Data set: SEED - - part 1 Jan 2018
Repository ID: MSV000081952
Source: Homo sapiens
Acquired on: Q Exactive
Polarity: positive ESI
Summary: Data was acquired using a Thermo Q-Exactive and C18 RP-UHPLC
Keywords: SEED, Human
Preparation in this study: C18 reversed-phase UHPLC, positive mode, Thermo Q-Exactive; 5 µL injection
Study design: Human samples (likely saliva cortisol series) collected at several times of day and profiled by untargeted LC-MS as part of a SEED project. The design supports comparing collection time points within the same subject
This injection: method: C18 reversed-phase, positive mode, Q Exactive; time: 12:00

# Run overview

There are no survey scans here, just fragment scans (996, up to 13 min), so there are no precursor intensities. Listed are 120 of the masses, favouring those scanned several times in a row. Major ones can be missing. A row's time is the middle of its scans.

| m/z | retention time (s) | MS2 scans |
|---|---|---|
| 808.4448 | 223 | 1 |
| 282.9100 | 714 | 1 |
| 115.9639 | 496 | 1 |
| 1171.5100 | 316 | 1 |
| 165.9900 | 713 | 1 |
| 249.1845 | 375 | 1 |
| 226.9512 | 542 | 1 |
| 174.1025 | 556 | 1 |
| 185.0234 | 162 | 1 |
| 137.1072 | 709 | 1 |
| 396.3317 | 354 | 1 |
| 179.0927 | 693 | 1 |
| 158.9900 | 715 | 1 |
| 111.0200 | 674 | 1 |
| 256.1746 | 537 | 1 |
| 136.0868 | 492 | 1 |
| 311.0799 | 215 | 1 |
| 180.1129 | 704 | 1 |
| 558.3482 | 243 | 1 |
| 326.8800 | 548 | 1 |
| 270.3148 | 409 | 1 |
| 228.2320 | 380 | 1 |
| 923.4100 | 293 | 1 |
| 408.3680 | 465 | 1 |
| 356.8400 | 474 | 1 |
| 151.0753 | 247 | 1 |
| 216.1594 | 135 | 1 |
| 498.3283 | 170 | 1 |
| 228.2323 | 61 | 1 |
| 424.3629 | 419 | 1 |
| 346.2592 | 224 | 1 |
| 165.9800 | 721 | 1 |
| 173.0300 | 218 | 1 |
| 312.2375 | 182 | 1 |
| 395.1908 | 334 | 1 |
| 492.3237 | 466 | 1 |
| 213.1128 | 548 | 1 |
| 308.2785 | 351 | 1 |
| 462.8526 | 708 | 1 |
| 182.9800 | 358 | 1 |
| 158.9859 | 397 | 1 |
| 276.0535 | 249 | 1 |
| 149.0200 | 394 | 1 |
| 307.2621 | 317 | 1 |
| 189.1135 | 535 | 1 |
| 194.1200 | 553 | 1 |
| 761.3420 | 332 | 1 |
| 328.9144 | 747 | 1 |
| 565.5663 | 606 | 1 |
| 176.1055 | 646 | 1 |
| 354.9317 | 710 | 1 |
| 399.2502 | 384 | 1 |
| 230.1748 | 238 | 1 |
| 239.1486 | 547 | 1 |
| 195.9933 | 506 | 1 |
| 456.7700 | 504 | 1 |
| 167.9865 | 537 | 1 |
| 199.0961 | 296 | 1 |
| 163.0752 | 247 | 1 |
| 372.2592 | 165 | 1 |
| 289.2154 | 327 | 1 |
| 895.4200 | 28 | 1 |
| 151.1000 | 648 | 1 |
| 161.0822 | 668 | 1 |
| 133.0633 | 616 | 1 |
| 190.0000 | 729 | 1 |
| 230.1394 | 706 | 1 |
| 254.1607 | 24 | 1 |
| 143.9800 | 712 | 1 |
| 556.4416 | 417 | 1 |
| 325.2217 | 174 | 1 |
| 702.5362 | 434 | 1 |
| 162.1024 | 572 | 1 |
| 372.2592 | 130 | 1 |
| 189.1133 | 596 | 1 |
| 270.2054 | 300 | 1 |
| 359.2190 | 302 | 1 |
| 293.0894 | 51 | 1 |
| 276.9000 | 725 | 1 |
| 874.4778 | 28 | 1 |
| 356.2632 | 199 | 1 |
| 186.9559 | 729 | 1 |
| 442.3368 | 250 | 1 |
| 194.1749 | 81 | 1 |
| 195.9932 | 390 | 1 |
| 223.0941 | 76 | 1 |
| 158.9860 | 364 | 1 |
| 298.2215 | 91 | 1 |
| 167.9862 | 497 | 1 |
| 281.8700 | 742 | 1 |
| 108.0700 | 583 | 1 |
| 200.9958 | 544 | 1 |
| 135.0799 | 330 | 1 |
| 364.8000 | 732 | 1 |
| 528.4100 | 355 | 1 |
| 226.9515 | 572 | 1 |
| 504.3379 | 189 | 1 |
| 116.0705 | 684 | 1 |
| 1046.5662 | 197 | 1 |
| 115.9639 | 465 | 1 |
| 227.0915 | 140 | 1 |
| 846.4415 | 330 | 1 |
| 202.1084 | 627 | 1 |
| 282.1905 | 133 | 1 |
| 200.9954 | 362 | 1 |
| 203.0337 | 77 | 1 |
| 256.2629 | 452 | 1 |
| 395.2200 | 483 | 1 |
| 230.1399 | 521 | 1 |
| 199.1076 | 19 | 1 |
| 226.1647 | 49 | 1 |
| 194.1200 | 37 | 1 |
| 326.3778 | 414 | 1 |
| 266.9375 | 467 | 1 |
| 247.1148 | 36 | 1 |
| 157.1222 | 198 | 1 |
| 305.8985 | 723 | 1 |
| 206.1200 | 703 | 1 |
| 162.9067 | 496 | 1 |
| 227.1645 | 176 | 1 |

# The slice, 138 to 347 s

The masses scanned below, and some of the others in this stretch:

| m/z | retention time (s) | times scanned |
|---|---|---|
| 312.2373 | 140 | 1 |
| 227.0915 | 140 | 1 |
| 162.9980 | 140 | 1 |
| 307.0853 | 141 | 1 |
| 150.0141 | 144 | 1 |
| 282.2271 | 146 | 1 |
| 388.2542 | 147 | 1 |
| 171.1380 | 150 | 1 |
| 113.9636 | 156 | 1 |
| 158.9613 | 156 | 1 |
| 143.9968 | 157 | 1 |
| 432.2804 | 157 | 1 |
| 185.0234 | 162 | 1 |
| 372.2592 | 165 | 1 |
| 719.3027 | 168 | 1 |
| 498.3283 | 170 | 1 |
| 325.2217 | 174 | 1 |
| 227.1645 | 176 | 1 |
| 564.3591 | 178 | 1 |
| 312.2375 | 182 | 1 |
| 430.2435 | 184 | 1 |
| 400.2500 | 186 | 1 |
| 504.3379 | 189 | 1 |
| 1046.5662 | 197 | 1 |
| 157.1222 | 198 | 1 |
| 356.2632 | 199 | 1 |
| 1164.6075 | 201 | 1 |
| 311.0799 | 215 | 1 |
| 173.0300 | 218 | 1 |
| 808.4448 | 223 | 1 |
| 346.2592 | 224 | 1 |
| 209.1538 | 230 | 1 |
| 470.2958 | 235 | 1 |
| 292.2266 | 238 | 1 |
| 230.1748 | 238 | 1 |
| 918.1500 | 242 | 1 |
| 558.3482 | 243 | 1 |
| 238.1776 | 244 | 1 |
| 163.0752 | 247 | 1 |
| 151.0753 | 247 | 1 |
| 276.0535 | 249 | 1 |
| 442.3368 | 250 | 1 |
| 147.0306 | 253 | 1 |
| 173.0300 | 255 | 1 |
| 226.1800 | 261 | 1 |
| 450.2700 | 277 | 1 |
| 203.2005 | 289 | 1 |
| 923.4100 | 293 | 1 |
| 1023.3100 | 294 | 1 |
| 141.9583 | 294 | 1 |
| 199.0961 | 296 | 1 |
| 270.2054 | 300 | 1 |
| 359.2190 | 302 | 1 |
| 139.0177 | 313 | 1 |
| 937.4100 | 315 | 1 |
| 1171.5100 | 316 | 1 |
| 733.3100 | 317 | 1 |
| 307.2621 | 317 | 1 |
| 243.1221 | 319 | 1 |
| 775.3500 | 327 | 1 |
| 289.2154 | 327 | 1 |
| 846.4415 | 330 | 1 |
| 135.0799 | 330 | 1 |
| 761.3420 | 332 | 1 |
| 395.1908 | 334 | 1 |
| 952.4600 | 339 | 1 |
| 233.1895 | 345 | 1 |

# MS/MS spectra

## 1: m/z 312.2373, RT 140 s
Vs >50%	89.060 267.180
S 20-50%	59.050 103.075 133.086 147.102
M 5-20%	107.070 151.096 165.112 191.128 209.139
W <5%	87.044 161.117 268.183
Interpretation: Mass differences fit C2H7N to 267.180. Small ions: 151.096 C6H15O4+, 107.070 C4H11O3+, 103.075 C5H11O2+, 89.060 C4H9O2+, 59.050 C3H7O+. Often a marker: 89.060 (polyethylene glycol unit); isomers are possible. No confident formula. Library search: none.

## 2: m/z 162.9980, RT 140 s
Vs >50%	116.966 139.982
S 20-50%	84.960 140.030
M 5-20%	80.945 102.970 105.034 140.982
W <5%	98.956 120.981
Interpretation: Reads as inorganic or metal-containing ion. A better scan would help confirm this.

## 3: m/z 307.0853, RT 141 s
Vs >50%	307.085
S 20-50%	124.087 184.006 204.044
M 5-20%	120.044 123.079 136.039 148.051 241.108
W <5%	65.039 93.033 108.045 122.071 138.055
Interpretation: [M+H]+ of C13H14N4O3S, probably Cc1cc(C)nc(NS(=O)(=O)c2ccc(NC=O)cc2)n1. Likely class: Benzene and substituted derivatives.
Ranked candidates for C13H14N4O3S [M+H]+: Cc1cc(C)nc(NS(=O)(=O)c2ccc(NC=O)cc2)n1 0.73; none of these 0.27

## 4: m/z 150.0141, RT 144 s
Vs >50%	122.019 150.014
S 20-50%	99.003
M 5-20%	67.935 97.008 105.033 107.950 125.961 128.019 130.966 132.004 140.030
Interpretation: Mass differences fit H2O to 132.004, CO to 122.019. No confident formula. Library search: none.

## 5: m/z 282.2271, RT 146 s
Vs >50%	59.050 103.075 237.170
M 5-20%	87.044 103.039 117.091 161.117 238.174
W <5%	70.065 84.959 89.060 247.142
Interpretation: Mass differences fit C2H7N to 237.170. Tentative composition C13H32NO5+.

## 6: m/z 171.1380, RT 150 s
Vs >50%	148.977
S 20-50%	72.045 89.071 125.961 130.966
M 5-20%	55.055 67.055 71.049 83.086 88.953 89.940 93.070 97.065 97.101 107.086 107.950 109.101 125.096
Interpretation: The ion is C10H19O2+. Some main peaks are unassigned, so the spectrum may be mixed.

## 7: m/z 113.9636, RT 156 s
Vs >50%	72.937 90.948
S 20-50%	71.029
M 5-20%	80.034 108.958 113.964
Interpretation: Likely iron adduct ion: FeC2H4NO+.

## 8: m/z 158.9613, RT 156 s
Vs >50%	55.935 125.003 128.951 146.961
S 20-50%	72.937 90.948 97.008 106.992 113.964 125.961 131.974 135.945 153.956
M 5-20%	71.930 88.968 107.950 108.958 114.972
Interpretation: Reads as salt cluster ion.

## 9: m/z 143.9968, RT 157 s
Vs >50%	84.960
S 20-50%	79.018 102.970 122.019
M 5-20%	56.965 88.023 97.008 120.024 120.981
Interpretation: Reads as inorganic or metal-containing ion. A better scan would help confirm this.

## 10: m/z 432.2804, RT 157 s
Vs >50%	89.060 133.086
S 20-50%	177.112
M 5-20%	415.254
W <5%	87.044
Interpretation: Mass differences fit NH3 to 415.254. [M+NH4]+ of C18H38O10, probably Nonaethylene glycol, OCCOCCOCCOCCOCCOCCOCCOCCOCCO.
Ranked candidates for C18H38O10 [M+NH4]+: Nonaethylene glycol, OCCOCCOCCOCCOCCOCCOCCOCCOCCO 0.88; none of these 0.12

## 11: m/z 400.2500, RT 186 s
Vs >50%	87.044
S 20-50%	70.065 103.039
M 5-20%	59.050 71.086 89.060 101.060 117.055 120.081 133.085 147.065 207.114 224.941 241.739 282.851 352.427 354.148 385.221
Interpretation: Small ions: 147.065 C6H11O4+, 103.039 C4H7O3+, 89.060 C4H9O2+, 87.044 C4H7O2+, 70.065 C4H8N+. Often a marker: 70.065 (proline immonium); isomers are possible. No confident formula. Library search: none.

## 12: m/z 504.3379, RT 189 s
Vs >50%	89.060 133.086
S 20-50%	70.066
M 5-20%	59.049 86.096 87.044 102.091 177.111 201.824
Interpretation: The ion is C22H50NO11+.

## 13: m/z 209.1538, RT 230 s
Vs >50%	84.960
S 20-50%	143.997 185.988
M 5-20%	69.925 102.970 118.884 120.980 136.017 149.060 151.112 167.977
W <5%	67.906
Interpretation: The ion is C13H21O2+. A better scan would help confirm this. Some main peaks are unassigned, so the spectrum may be mixed.

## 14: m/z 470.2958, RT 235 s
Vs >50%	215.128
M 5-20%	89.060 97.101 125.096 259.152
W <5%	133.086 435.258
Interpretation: C21H44NO10+; most likely C21H40O10 as [M+NH4]+. No structure assigned.
Ranked candidates for C21H40O10 [M+NH4]+: O=C(O)CCCCCCCC(=O)OCCOCCOCCOCCOCCOCCO (in silico) 0.21; none of these 0.79

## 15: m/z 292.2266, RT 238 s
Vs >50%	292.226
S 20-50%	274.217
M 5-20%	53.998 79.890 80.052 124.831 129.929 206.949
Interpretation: Mass differences fit H2O to 274.217. The ion is C18H30NO2+.

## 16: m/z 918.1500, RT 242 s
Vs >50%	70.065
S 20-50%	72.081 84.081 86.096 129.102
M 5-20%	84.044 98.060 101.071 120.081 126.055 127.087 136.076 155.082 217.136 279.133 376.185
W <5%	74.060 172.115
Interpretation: Small ions: 129.102 C6H13N2O+, 86.096 C5H12N+, 84.081 C5H10N+, 72.081 C4H10N+, 70.065 C4H8N+. Often a marker: 86.096 (leucine or isoleucine immonium), 84.081 (lysine or pipecolate immonium), 70.065 (proline immonium); isomers are possible. No confident formula. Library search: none.

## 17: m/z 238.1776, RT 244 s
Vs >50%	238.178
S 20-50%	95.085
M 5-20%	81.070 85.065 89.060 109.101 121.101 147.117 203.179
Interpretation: The ion is C12H25NNaO2+. This ion alone may not settle the call.

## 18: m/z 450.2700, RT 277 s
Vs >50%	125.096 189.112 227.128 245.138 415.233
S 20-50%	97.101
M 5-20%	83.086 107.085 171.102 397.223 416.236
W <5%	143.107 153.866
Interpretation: Tentative composition C21H40NO9+.

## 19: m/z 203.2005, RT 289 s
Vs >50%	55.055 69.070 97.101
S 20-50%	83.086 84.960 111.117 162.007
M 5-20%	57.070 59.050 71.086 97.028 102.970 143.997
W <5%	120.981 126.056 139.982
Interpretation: C12H27O2+; most likely C12H26O2 as [M+H]+. No structure assigned.

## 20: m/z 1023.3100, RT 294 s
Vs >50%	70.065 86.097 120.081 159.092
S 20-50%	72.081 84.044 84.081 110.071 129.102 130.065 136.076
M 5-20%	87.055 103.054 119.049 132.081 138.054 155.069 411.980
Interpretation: Small ions: 159.092 C10H11N2+, 136.076 C8H10NO+, 120.081 C8H10N+, 86.097 C5H12N+, 70.065 C4H8N+. Often a marker: 159.092 (tryptophan immonium), 136.076 (tyrosine immonium), 120.081 (phenylalanine immonium); isomers are possible. No confident formula. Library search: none.

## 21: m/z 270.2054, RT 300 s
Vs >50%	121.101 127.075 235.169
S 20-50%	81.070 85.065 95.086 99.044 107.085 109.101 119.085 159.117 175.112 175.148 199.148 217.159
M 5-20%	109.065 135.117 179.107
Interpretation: C15H28NO3+; most likely C15H24O3 as [M+NH4]+. No structure assigned.

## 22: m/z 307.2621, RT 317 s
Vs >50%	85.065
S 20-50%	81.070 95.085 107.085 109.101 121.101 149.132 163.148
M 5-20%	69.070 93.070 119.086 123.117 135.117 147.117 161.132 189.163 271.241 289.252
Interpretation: The ion is C20H35O2+.

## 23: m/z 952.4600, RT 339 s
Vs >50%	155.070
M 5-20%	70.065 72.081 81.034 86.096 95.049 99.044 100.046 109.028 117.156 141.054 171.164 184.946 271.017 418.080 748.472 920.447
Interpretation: Small ions: 155.070 C8H11O3+, 99.044 C5H7O2+, 95.049 C6H7O+, 72.081 C4H10N+, 70.065 C4H8N+. No confident formula. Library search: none.

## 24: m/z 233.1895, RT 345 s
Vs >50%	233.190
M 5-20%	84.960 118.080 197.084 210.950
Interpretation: Tentative composition C16H25O+.

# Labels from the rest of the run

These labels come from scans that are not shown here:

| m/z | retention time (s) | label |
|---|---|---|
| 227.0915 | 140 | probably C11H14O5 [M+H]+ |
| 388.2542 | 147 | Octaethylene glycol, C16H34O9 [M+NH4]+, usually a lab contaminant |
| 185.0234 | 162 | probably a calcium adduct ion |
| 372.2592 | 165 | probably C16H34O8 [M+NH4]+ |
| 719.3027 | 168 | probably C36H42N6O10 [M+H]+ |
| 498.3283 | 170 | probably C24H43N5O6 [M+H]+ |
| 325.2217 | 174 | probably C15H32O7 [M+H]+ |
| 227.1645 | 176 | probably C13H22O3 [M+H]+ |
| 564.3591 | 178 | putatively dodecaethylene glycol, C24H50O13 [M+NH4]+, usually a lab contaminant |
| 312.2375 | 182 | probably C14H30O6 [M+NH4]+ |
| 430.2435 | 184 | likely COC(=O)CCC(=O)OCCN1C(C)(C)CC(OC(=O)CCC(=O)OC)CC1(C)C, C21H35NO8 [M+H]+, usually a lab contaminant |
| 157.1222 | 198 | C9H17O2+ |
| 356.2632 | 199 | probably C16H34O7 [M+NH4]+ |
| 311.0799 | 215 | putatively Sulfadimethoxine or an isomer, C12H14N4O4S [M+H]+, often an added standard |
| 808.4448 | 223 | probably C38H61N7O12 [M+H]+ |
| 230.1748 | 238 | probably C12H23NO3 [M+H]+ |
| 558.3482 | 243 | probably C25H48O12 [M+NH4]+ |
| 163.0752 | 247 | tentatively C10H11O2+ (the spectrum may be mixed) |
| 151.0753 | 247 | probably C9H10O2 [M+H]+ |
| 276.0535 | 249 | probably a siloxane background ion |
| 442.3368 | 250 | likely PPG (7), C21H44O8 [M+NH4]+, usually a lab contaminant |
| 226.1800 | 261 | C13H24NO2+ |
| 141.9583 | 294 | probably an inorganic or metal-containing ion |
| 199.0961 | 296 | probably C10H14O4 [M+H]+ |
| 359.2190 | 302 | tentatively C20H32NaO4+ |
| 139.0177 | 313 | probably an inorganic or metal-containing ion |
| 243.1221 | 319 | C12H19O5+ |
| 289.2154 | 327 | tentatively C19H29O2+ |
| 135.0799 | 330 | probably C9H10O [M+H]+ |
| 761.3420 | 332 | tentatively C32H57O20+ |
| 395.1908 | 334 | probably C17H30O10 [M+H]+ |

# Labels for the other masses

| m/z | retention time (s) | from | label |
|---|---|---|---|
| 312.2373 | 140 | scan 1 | no label |
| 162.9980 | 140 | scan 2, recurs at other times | probably an inorganic or metal-containing ion (perhaps background, or a peak's tail) |
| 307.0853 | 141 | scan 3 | likely Cc1cc(C)nc(NS(=O)(=O)c2ccc(NC=O)cc2)n1, C13H14N4O3S [M+H]+ |
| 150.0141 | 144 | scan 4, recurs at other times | no label (perhaps background, or a peak's tail) |
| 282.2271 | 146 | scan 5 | tentatively C13H32NO5+ |
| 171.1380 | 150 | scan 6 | probably C10H19O2+ (the spectrum may be mixed) |
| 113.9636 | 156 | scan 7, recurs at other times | probably an iron adduct ion (perhaps background, or a peak's tail) |
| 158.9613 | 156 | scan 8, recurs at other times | probably a salt cluster ion (perhaps background, or a peak's tail) |
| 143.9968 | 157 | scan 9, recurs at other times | probably an inorganic or metal-containing ion (perhaps background, or a peak's tail) |
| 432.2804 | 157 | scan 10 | likely Nonaethylene glycol, C18H38O10 [M+NH4]+, usually a lab contaminant |
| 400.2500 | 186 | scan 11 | no label |
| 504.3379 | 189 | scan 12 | C22H50NO11+ |
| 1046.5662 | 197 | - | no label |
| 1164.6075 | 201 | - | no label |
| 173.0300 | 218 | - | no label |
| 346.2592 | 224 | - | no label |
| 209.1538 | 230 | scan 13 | probably C13H21O2+ (the spectrum may be mixed) |
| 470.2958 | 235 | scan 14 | probably C21H40O10 [M+NH4]+ |
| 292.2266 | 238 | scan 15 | probably C18H30NO2+ |
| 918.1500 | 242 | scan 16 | no label |
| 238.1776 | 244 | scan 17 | probably C12H25NNaO2+ |
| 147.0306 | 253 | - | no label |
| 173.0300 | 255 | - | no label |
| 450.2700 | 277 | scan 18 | tentatively C21H40NO9+ |
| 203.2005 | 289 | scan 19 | probably C12H26O2 [M+H]+ |
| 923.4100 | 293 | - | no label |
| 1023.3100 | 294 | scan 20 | no label |
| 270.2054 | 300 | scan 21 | probably C15H24O3 [M+NH4]+ |
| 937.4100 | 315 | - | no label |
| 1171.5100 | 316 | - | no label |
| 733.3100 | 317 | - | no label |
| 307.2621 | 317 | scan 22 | C20H35O2+ |
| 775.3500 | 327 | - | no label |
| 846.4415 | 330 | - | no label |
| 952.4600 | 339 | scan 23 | no label |
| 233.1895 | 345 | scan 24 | tentatively C16H25O+ |